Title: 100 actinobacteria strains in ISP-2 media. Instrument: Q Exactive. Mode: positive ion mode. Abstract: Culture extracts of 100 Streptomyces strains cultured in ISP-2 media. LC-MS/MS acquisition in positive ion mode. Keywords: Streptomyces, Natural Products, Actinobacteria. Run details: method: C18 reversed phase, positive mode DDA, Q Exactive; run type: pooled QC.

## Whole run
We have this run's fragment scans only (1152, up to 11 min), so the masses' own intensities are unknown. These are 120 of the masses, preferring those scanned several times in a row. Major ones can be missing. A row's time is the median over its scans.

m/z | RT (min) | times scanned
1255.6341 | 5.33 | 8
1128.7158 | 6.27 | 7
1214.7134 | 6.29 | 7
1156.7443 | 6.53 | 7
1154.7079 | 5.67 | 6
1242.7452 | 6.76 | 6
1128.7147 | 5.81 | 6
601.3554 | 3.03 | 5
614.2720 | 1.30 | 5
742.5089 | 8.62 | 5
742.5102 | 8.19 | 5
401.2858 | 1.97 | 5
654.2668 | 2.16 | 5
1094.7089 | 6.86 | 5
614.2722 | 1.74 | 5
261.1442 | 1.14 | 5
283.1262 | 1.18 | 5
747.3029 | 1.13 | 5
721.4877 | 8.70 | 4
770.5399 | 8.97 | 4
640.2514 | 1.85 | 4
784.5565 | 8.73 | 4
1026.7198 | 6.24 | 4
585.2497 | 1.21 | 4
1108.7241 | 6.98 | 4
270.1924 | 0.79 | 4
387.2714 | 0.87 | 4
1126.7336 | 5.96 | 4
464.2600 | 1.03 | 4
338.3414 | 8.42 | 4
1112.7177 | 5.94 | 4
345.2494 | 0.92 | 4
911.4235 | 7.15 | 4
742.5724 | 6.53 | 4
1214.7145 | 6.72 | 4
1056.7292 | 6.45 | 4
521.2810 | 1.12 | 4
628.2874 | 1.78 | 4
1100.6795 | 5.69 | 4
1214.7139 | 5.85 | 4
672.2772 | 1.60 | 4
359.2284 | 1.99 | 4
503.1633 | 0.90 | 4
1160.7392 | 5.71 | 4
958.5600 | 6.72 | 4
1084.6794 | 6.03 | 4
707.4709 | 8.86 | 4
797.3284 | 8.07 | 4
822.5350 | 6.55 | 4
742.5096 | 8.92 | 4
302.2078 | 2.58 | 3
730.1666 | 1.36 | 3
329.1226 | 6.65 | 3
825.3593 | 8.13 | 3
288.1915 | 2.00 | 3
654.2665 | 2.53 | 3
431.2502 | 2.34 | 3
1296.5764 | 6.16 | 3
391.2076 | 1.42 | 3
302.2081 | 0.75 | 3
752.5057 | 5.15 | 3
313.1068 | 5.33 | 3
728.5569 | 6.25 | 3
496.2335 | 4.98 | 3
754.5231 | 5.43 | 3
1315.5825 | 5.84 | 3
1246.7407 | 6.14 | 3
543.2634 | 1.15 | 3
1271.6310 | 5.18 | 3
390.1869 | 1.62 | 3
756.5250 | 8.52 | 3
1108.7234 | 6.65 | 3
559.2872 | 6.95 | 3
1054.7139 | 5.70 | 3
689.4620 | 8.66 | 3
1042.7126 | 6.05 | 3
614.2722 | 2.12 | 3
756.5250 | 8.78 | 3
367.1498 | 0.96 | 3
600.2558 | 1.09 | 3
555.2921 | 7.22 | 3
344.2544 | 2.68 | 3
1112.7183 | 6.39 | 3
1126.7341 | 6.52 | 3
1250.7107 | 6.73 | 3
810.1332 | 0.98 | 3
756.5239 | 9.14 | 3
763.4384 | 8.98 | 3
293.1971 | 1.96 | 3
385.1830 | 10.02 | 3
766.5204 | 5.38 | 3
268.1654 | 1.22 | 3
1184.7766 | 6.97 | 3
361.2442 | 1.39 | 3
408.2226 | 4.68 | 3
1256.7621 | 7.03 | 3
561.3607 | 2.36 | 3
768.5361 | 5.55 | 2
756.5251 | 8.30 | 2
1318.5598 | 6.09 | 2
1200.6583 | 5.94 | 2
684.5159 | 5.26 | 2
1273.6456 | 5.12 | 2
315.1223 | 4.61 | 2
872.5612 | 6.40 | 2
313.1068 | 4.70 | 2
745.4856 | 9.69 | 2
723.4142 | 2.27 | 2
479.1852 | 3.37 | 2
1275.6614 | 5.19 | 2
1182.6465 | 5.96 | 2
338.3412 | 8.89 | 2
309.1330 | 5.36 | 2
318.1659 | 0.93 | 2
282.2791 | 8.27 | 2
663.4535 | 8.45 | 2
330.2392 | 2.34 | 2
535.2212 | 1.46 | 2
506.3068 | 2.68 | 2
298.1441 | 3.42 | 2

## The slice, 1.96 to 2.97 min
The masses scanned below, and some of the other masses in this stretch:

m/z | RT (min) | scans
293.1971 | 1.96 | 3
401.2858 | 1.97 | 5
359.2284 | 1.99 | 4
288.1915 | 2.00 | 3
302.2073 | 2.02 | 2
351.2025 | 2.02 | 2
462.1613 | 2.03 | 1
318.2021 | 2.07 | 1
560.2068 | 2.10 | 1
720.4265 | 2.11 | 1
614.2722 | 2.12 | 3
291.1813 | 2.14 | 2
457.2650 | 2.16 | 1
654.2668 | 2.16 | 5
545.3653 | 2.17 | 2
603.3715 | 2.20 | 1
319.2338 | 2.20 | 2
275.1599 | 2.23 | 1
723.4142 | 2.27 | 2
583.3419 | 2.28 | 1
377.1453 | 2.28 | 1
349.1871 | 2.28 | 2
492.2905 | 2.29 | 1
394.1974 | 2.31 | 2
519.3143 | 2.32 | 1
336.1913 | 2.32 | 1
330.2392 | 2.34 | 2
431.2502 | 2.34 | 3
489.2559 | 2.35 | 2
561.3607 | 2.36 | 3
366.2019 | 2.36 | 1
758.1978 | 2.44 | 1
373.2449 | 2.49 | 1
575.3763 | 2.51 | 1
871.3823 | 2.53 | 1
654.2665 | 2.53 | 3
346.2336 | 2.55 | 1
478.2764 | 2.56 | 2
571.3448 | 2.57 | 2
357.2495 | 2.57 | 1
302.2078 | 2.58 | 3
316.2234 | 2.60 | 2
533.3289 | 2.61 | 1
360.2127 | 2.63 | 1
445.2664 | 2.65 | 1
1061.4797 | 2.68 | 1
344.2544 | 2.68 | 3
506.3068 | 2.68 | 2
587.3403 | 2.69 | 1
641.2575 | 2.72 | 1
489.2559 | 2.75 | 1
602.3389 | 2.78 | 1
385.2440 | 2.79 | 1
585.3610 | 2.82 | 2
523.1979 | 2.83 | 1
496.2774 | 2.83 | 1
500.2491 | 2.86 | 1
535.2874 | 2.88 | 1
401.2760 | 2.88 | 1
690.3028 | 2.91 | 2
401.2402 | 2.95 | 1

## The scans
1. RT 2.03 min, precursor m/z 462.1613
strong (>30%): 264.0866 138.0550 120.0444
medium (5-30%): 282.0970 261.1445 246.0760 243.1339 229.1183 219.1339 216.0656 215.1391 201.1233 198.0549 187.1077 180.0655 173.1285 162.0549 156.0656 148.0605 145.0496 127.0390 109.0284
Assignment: Ion C19H28NO12+, likely [M+H]+ of C19H27NO12; structure open. Estimated probability 0.99.
Peak formulas, by exact mass:
- 109.0284 C6H5O2+
- 120.0444 C7H6NO+
- 127.0390 C6H7O3+
- 138.0550 C7H8NO2+
- 145.0496 C6H9O4+
- 148.0605 C5H10NO4+
- 156.0656 C7H10NO3+
- 162.0549 C9H8NO2+
- 180.0655 C9H10NO3+
- 198.0549 C12H8NO2+
- 216.0656 C12H10NO3+
- 246.0760 C13H12NO4+
- 264.0866 C13H14NO5+
- 282.0970 C13H16NO6+

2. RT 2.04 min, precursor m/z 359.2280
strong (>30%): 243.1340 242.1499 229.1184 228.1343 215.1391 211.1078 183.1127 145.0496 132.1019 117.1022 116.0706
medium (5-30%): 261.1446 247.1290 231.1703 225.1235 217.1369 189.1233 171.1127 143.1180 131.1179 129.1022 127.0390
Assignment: Ion C16H31N4O5+, likely [M+H]+ of C16H30N4O5; structure open. Estimated probability 0.97.
Peak formulas, by exact mass:
- 116.0706 C5H10NO2+
- 117.1022 C5H13N2O+
- 127.0390 C6H7O3+
- 129.1022 C6H13N2O+
- 131.1179 C6H15N2O+
- 132.1019 C6H14NO2+
- 143.1180 C7H15N2O+
- 145.0496 C6H9O4+
- 171.1127 C8H15N2O2+
- 183.1127 C9H15N2O2+
- 189.1233 C8H17N2O3+
- 211.1078 C10H15N2O3+
- 215.1391 C10H19N2O3+
- 225.1235 C11H17N2O3+
- 228.1343 C10H18N3O3+
- 229.1184 C10H17N2O4+
- 231.1703 C11H23N2O3+
- 242.1499 C11H20N3O3+
- 243.1340 C11H19N2O4+
- 247.1290 C10H19N2O5+
- 261.1446 C11H21N2O5+ (C5H10N2 lost)

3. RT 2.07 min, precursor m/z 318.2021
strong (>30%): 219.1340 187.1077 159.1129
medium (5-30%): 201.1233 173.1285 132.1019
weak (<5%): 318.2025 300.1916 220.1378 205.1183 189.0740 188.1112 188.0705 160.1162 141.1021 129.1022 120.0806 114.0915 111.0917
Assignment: Ion C14H28N3O5+, likely [M+H]+ of C14H27N3O5; structure open. Estimated probability 0.97.
Peak formulas, by exact mass:
- 111.0917 C6H11N2+
- 132.1019 C6H14NO2+
- 141.1021 C7H13N2O+
- 159.1129 C7H15N2O2+
- 173.1285 C8H17N2O2+
- 187.1077 C8H15N2O3+
- 201.1233 C9H17N2O3+
- 219.1340 C9H19N2O4+ (C5H9NO lost)
- 300.1916 C14H26N3O4+ (H2O lost)
- 318.2025 precursor

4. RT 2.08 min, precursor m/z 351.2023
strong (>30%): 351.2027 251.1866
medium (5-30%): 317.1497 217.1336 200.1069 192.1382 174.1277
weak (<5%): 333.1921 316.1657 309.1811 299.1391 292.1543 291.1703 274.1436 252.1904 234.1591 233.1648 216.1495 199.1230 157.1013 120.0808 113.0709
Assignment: Ion C17H27N4O4+, likely [M+H]+ of C17H26N4O4; structure open. Estimated probability 0.83.
Peak formulas, by exact mass:
- 157.1013 C12H13+
- 174.1277 C12H16N+
- 192.1382 C12H18NO+
- 200.1069 C13H14NO+
- 217.1336 C13H17N2O+
- 251.1866 C13H23N4O+
- 291.1703 C16H23N2O3+ (CH4N2O lost)
- 292.1543 C16H22NO4+ (CH5N3 lost)
- 351.2027 precursor
Candidates for C17H26N4O4 [M+H]+, with the chance of each:
- NC(N)=NCCCC(O)C(Cc1ccccc1)NC(=O)CCC(=O)O (in silico) (0.21)
- not listed (0.79)

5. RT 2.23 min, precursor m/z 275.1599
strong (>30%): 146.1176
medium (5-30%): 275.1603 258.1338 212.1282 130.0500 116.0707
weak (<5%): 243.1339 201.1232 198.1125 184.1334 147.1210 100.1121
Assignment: Ion C12H23N2O5+, likely [M+H]+ of C12H22N2O5; structure open. Estimated probability 0.98.
Peak formulas, by exact mass:
- 100.1121 C6H14N+
- 116.0707 C5H10NO2+
- 130.0500 C5H8NO3+
- 146.1176 C7H16NO2+
- 198.1125 C10H16NO3+ (C2H7NO2 lost)
- 212.1282 C11H18NO3+ (CH5NO2 lost)
- 258.1338 C12H20NO5+ (NH3 lost)
- 275.1603 precursor

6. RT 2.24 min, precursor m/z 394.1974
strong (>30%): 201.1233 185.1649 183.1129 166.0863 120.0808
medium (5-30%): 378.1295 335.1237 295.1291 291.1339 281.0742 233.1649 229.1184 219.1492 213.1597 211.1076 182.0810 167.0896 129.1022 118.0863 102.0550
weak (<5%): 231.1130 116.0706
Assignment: [M+H]+ of C19H27N3O6. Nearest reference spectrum Glu-Val-Phe, CC(C)C(N=C(O)C(N)CCC(=O)O)C(O)=NC(Cc1ccccc1)C(=O)O; the fit is partial, so an isomer is as likely.
Peak formulas, by exact mass:
- 102.0550 C4H8NO2+
- 120.0808 C8H10N+
- 166.0863 C9H12NO2+
- 183.1129 C9H15N2O2+
- 201.1233 C9H17N2O3+
- 211.1076 C10H15N2O3+
- 229.1184 C10H17N2O4+

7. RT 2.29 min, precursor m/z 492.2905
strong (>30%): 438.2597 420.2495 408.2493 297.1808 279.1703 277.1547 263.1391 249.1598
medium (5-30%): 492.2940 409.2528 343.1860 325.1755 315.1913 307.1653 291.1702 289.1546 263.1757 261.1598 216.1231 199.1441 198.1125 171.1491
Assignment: Precursor loses 3 H2O to 438.2597. By mass alone: 171.1491 C9H19N2O+. No formula scored well. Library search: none.

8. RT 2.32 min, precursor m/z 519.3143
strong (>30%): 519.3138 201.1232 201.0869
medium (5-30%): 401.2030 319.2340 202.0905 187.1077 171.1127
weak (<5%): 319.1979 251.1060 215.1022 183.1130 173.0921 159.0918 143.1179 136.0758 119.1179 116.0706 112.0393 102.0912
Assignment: Ion C22H43N6O8+, likely [M+H]+ of C22H42N6O8; structure open. Estimated probability 0.99.
Peak formulas, by exact mass:
- 171.1127 C8H15N2O2+
- 187.1077 C8H15N2O3+
- 201.0869 C8H13N2O4+
- 201.1232 C9H17N2O3+
- 319.1979 C13H27N4O5+
- 319.2340 C14H31N4O4+
- 401.2030 C17H29N4O7+
- 519.3138 precursor

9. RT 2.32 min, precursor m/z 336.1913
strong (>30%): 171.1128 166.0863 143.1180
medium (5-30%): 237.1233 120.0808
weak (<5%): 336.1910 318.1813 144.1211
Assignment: Ion C17H26N3O4+, likely [M+H]+ of C17H25N3O4; structure open. Estimated probability 0.98.
Peak formulas, by exact mass:
- 120.0808 C8H10N+
- 143.1180 C7H15N2O+
- 166.0863 C9H12NO2+
- 171.1128 C8H15N2O2+
- 237.1233 C12H17N2O3+ (C5H9NO lost)
- 336.1910 precursor
Candidates for C17H25N3O4 [M+H]+, with the chance of each:
- Gly-Leu-Phe, CC(C)CC(NC(=O)CN)C(=O)NC(Cc1ccccc1)C(=O)O (0.18)
- Leu-Gly-Phe, CC(C)CC(N)C(=O)NCC(=O)NC(Cc1ccccc1)C(=O)O (0.05)
- Val-Ala-Phe, CC(NC(=O)C(N)C(C)C)C(=O)NC(Cc1ccccc1)C(=O)O (0.04)
- not listed (0.73)

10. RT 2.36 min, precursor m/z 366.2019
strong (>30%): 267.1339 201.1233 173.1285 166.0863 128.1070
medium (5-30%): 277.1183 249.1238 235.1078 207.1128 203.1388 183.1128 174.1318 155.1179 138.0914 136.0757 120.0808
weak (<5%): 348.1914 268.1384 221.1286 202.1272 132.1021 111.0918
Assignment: Ion C18H28N3O5+, likely [M+H]+ of C18H27N3O5; structure open. Estimated probability 0.99.
Peak formulas, by exact mass:
- 111.0918 C6H11N2+
- 120.0808 C8H10N+
- 128.1070 C7H14NO+
- 136.0757 C8H10NO+
- 138.0914 C8H12NO+
- 155.1179 C8H15N2O+
- 166.0863 C9H12NO2+
- 173.1285 C8H17N2O2+
- 183.1128 C9H15N2O2+
- 201.1233 C9H17N2O3+
- 203.1388 C9H19N2O3+
- 207.1128 C11H15N2O2+
- 235.1078 C12H15N2O3+
- 249.1238 C13H17N2O3+
- 267.1339 C13H19N2O4+ (C5H9NO lost)
- 277.1183 C14H17N2O4+ (C4H11NO lost)
- 348.1914 C18H26N3O4+ (H2O lost)
Candidates for C18H27N3O5 [M+H]+, with the chance of each:
- Val-Thr-Phe, CC(C)C(N)C(=O)NC(C(=O)NC(Cc1ccccc1)C(=O)O)C(C)O (0.44)
- not listed (0.56)

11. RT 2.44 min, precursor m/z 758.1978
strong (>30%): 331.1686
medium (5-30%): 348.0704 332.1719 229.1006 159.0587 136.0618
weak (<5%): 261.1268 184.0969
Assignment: Ion formula C25H42N7O14P2S+; adduct and structure open. Estimated probability 0.94. Likely class: Fatty Acyls.
Peak formulas, by exact mass:
- 136.0618 C5H6N5+
- 159.0587 C6H11N2OS+

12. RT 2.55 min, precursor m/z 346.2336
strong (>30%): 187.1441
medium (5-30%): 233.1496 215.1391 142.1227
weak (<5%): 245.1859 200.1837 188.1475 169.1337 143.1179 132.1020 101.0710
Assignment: Ion C16H32N3O5+, likely [M+H]+ of C16H31N3O5; structure open. Estimated probability 0.96.
Peak formulas, by exact mass:
- 142.1227 C8H16NO+
- 187.1441 C9H19N2O2+
- 215.1391 C10H19N2O3+
- 233.1496 C10H21N2O4+

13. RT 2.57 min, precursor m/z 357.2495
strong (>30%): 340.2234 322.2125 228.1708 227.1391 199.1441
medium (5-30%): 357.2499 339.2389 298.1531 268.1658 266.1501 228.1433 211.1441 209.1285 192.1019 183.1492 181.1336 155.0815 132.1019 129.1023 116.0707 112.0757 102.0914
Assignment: Ion formula C17H33N4O4+; adduct and structure open. Estimated probability 0.99.
Peak formulas, by exact mass:
- 102.0914 C5H12NO+
- 112.0757 C6H10NO+
- 116.0707 C5H10NO2+
- 129.1023 C6H13N2O+
- 132.1019 C6H14NO2+
- 155.0815 C7H11N2O2+
- 181.1336 C10H17N2O+
- 183.1492 C10H19N2O+
- 192.1019 C11H14NO2+
- 199.1441 C10H19N2O2+
- 209.1285 C11H17N2O2+
- 211.1441 C11H19N2O2+
- 227.1391 C11H19N2O3+
- 228.1708 C11H22N3O2+
- 268.1658 C13H22N3O3+ (C4H11NO lost)
- 322.2125 C17H28N3O3+ (H2O + NH3 lost)
- 339.2389 C17H31N4O3+ (H2O lost)
- 340.2234 C17H30N3O4+ (NH3 lost)
- 357.2499 precursor

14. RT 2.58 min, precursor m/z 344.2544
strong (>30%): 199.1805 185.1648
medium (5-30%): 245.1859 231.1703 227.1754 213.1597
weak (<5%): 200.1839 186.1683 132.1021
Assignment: Ion C17H34N3O4+, likely [M+H]+ of C17H33N3O4; structure open. Estimated probability 0.94.
Peak formulas, by exact mass:
- 185.1648 C10H21N2O+
- 199.1805 C11H23N2O+
- 213.1597 C11H21N2O2+
- 227.1754 C12H23N2O2+
- 231.1703 C11H23N2O3+
- 245.1859 C12H25N2O3+ (C5H9NO lost)

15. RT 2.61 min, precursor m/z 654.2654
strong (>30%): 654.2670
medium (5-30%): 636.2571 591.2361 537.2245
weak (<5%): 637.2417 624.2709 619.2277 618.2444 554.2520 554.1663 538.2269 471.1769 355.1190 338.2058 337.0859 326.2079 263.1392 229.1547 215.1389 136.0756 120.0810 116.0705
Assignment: Precursor loses H2O + NH3 to 619.2277, 2 H2O to 618.2444. By mass alone: 136.0756 C8H10NO+, 120.0810 C8H10N+, 116.0705 C5H10NO2+. Ranked ion formulas (unconfirmed): C34H44N3O6S2+ 0.15. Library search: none.

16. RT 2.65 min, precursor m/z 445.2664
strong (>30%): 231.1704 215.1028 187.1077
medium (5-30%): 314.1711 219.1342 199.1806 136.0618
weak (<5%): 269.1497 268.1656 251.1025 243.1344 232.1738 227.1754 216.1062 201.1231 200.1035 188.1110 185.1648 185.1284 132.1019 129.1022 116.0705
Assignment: Ion C20H37N4O7+, likely [M+H]+ of C20H36N4O7; structure open. Estimated probability 0.96.
Peak formulas, by exact mass:
- 187.1077 C8H15N2O3+
- 199.1806 C11H23N2O+
- 201.1231 C9H17N2O3+
- 215.1028 C9H15N2O4+
- 219.1342 C9H19N2O4+
- 227.1754 C12H23N2O2+
- 231.1704 C11H23N2O3+
- 269.1497 C13H21N2O4+
- 314.1711 C14H24N3O5+

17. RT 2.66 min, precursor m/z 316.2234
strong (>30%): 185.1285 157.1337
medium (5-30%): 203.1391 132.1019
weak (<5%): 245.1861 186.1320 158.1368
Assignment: Ion C15H30N3O4+, likely [M+H]+ of C15H29N3O4; structure open. Estimated probability 0.99.
Peak formulas, by exact mass:
- 132.1019 C6H14NO2+
- 157.1337 C8H17N2O+
- 185.1285 C9H17N2O2+
- 203.1391 C9H19N2O3+
Candidates for C15H29N3O4 [M+H]+, with the chance of each:
- Leu-Ala-Leu, CC(C)CC(N)C(=O)NC(C)C(=O)NC(CC(C)C)C(=O)O (0.06)
- Ala-Ile-Ile, CCC(C)C(NC(=O)C(NC(=O)C(C)N)C(C)CC)C(=O)O (0.03)
- Ala-Leu-Ile, CCC(C)C(NC(=O)C(CC(C)C)NC(=O)C(C)N)C(=O)O (0.03)
- not listed (0.88)

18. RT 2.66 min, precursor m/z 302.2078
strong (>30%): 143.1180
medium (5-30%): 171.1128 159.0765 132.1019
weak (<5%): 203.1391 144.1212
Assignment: Ion C14H28N3O4+, likely [M+H]+ of C14H27N3O4; structure open. Estimated probability 0.96. Likely class: Polypeptides.
Peak formulas, by exact mass:
- 132.1019 C6H14NO2+
- 143.1180 C7H15N2O+
- 159.0765 C6H11N2O3+
- 171.1128 C8H15N2O2+
Candidates for C14H27N3O4 [M+H]+, with the chance of each:
- Val-Ala-Ile, CCC(C)C(NC(=O)C(C)NC(=O)C(N)C(C)C)C(=O)O (0.12)
- Val-Ala-Leu, CC(C)CC(NC(=O)C(C)NC(=O)C(N)C(C)C)C(=O)O (0.09)
- not listed (0.79)

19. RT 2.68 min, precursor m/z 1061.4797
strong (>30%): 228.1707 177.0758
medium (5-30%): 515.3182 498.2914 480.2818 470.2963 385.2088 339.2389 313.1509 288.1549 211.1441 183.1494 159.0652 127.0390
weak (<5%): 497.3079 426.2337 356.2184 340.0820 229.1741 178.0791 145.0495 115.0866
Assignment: By mass alone: 159.0652 C7H11O4+, 127.0390 C6H7O3+. No formula scored well. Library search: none.

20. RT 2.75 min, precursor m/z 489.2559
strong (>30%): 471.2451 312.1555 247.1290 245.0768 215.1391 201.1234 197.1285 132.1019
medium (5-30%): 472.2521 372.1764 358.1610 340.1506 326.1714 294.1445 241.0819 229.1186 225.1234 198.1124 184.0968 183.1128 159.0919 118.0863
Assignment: Ion C21H37N4O9+, likely [M+H]+ of C21H36N4O9; structure open. Estimated probability 0.99.
Peak formulas, by exact mass:
- 118.0863 C5H12NO2+
- 132.1019 C6H14NO2+
- 159.0919 C10H11N2+
- 183.1128 C9H15N2O2+
- 184.0968 C9H14NO3+
- 197.1285 C10H17N2O2+
- 198.1124 C10H16NO3+
- 201.1234 C9H17N2O3+
- 215.1391 C10H19N2O3+
- 225.1234 C11H17N2O3+
- 229.1186 C10H17N2O4+
- 241.0819 C10H13N2O5+
- 245.0768 C9H13N2O6+
- 247.1290 C10H19N2O5+
- 294.1445 C14H20N3O4+
- 312.1555 C14H22N3O5+
- 326.1714 C15H24N3O5+
- 340.1506 C15H22N3O6+
- 358.1610 C15H24N3O7+
- 372.1764 C16H26N3O7+
- 471.2451 C21H35N4O8+ (H2O lost)
- 472.2521 C21H36N4O8+•

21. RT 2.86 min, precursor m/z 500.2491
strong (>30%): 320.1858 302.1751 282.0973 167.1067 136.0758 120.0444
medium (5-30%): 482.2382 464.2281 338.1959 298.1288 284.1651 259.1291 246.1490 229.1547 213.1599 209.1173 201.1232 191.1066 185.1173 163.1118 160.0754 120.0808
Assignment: Ion C24H38NO10+, likely [M+H]+ of C24H37NO10; structure open. Estimated probability 1.00.
Peak formulas, by exact mass:
- 120.0444 C7H6NO+
- 120.0808 C8H10N+
- 136.0758 C8H10NO+
- 160.0754 C10H10NO+
- 163.1118 C11H15O+
- 167.1067 C10H15O2+
- 185.1173 C10H17O3+
- 191.1066 C12H15O2+
- 209.1173 C12H17O3+
- 246.1490 C15H20NO2+
- 282.0973 C13H16NO6+
- 298.1288 C14H20NO6+
- 302.1751 C18H24NO3+
- 320.1858 C18H26NO4+
- 338.1959 C18H28NO5+
- 464.2281 C24H34NO8+ (2 H2O lost)
- 482.2382 C24H36NO9+ (H2O lost)

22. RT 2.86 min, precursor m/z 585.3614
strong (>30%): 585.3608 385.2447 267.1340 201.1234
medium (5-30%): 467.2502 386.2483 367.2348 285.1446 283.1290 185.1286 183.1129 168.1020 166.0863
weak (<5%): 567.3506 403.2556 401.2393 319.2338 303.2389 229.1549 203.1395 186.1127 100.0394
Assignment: Level 2: dehydroxynocardamine | C27H48N6O8 | [M+H]+ | C1CC(=O)NCCCCCN(O)C(=O)CCC(=O)NCCCCCN(O)C(=O)CCC(=O)NCCCCCNC1=O.
Peak formulas, by exact mass:
- 100.0394 C4H6NO2+
- 166.0863 C9H12NO2+
- 168.1020 C9H14NO2+
- 183.1129 C9H15N2O2+
- 185.1286 C9H17N2O2+
- 186.1127 C9H16NO3+
- 201.1234 C9H17N2O3+
- 203.1395 C9H19N2O3+
- 267.1340 C13H19N2O4+
- 285.1446 C13H21N2O5+
- 303.2389 C14H31N4O3+
- 319.2338 C14H31N4O4+
- 367.2348 C18H31N4O4+
- 385.2447 C18H33N4O5+
- 401.2393 C18H33N4O6+
- 403.2556 C18H35N4O6+
- 467.2502 C22H35N4O7+
- 585.3608 precursor

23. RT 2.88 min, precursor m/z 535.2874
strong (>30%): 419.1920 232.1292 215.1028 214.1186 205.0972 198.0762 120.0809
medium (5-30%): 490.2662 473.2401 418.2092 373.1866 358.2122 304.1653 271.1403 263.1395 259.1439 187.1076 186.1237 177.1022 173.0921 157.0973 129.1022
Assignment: Ion C25H39N6O7+, likely [M+H]+ of C25H38N6O7; structure open. Estimated probability 0.99. Likely class: Polypeptides.
Peak formulas, by exact mass:
- 120.0809 C8H10N+
- 129.1022 C6H13N2O+
- 157.0973 C7H13N2O2+
- 173.0921 C7H13N2O3+
- 177.1022 C10H13N2O+
- 186.1237 C8H16N3O2+
- 187.1076 C8H15N2O3+
- 198.0762 C9H12NO4+
- 205.0972 C11H13N2O2+
- 214.1186 C9H16N3O3+
- 215.1028 C9H15N2O4+
- 232.1292 C9H18N3O4+
- 259.1439 C15H19N2O2+
- 263.1395 C14H19N2O3+
- 271.1403 C11H19N4O4+
- 304.1653 C16H22N3O3+
- 358.2122 C20H28N3O3+
- 373.1866 C19H25N4O4+
- 418.2092 C20H28N5O5+
- 419.1920 C20H27N4O6+
- 473.2401 C24H33N4O6+ (CH6N2O lost)
- 490.2662 C24H36N5O6+ (CH3NO lost)

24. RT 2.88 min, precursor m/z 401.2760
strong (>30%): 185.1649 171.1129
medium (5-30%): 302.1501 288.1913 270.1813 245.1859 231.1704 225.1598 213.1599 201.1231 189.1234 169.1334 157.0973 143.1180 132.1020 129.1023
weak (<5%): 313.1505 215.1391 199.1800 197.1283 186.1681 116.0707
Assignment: Ion C19H37N4O5+, likely [M+H]+ of C19H36N4O5; structure open. Estimated probability 0.99.
Peak formulas, by exact mass:
- 129.1023 C6H13N2O+
- 132.1020 C6H14NO2+
- 143.1180 C7H15N2O+
- 157.0973 C7H13N2O2+
- 169.1334 C9H17N2O+
- 171.1129 C8H15N2O2+
- 185.1649 C10H21N2O+
- 189.1234 C8H17N2O3+
- 197.1283 C10H17N2O2+
- 201.1231 C9H17N2O3+
- 213.1599 C11H21N2O2+
- 215.1391 C10H19N2O3+
- 225.1598 C12H21N2O2+
- 231.1704 C11H23N2O3+
- 245.1859 C12H25N2O3+
- 270.1813 C13H24N3O3+
- 288.1913 C13H26N3O4+

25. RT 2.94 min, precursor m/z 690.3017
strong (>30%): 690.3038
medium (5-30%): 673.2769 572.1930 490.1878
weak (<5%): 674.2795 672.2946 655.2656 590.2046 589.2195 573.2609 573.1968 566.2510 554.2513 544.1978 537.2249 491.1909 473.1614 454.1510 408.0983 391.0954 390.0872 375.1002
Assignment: Level 4: C36H38F3N7O4 | [M+H]+.
Peak formulas, by exact mass:
- 473.1614 C26H22FN4O4+
- 590.2046 C34H25F3N6O+•
- 655.2656 C36H34F3N6O3+ (H2O + NH3 lost)
- 673.2769 C36H36F3N6O4+ (NH3 lost)
- 690.3038 precursor

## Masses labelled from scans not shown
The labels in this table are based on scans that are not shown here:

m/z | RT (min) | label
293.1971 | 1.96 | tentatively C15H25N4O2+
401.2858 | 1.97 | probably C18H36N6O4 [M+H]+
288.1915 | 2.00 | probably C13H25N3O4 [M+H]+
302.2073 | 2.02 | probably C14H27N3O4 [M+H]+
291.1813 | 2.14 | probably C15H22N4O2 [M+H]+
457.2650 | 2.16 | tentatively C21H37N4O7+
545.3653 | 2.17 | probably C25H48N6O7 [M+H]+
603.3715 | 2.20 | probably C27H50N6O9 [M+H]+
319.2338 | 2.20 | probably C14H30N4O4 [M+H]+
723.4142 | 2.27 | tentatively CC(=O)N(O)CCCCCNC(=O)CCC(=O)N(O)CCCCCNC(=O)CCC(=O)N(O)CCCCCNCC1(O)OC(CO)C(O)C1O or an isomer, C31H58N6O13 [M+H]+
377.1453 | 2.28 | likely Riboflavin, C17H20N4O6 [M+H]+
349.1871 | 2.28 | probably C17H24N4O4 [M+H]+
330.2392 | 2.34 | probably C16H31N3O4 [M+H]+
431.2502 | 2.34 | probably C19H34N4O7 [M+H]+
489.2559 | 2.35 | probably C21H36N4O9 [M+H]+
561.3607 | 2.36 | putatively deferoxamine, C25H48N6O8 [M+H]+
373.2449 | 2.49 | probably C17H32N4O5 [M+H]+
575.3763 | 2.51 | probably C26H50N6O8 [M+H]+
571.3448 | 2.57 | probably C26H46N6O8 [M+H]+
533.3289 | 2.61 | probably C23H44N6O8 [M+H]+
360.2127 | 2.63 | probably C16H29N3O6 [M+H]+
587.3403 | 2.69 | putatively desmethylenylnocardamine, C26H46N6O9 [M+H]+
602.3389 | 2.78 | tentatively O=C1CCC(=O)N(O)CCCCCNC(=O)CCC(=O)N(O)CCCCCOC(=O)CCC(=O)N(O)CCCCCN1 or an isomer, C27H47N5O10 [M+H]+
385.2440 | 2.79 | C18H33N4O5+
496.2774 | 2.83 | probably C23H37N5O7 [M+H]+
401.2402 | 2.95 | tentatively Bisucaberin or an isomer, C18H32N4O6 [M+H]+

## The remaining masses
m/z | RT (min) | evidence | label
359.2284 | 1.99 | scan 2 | probably C16H30N4O5 [M+H]+
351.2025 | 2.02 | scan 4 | probably C17H26N4O4 [M+H]+
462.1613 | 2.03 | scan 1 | probably C19H27NO12 [M+H]+
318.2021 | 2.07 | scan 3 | probably C14H27N3O5 [M+H]+
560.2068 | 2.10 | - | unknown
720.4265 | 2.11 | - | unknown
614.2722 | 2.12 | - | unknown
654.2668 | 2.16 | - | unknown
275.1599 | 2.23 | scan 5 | probably C12H22N2O5 [M+H]+
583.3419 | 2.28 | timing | probably [M+Na]+ of the molecule that gives 561.3607 (putatively deferoxamine)
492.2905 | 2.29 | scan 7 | unknown
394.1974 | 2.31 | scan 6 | tentatively Glu-Val-Phe or an isomer, C19H27N3O6 [M+H]+
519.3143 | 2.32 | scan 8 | probably C22H42N6O8 [M+H]+
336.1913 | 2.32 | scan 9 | probably C17H25N3O4 [M+H]+
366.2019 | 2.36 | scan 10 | probably C18H27N3O5 [M+H]+
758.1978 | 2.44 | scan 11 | C25H42N7O14P2S+
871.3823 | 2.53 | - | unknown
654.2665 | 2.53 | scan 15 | unknown
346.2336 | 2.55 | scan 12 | probably C16H31N3O5 [M+H]+
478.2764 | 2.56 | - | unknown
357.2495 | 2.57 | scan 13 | C17H33N4O4+
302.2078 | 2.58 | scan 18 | probably C14H27N3O4 [M+H]+
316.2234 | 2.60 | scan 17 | probably C15H29N3O4 [M+H]+
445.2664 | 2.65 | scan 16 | probably C20H36N4O7 [M+H]+
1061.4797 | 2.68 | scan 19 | unknown
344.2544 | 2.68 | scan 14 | probably C17H33N3O4 [M+H]+
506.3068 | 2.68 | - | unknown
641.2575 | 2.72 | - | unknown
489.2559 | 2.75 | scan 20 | probably C21H36N4O9 [M+H]+
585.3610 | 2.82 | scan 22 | putatively dehydroxynocardamine, C27H48N6O8 [M+H]+
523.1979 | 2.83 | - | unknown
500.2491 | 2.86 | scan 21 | probably C24H37NO10 [M+H]+
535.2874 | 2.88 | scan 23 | probably C25H38N6O7 [M+H]+
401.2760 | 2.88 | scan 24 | probably C19H36N4O5 [M+H]+
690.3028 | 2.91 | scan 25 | probably C36H38F3N7O4 [M+H]+

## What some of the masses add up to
- At 2.36 min, 2 masses probably come from one molecule, putatively deferoxamine (C25H48N6O8): 561.3607 [M+H]+ and 583.3419 [M+Na]+.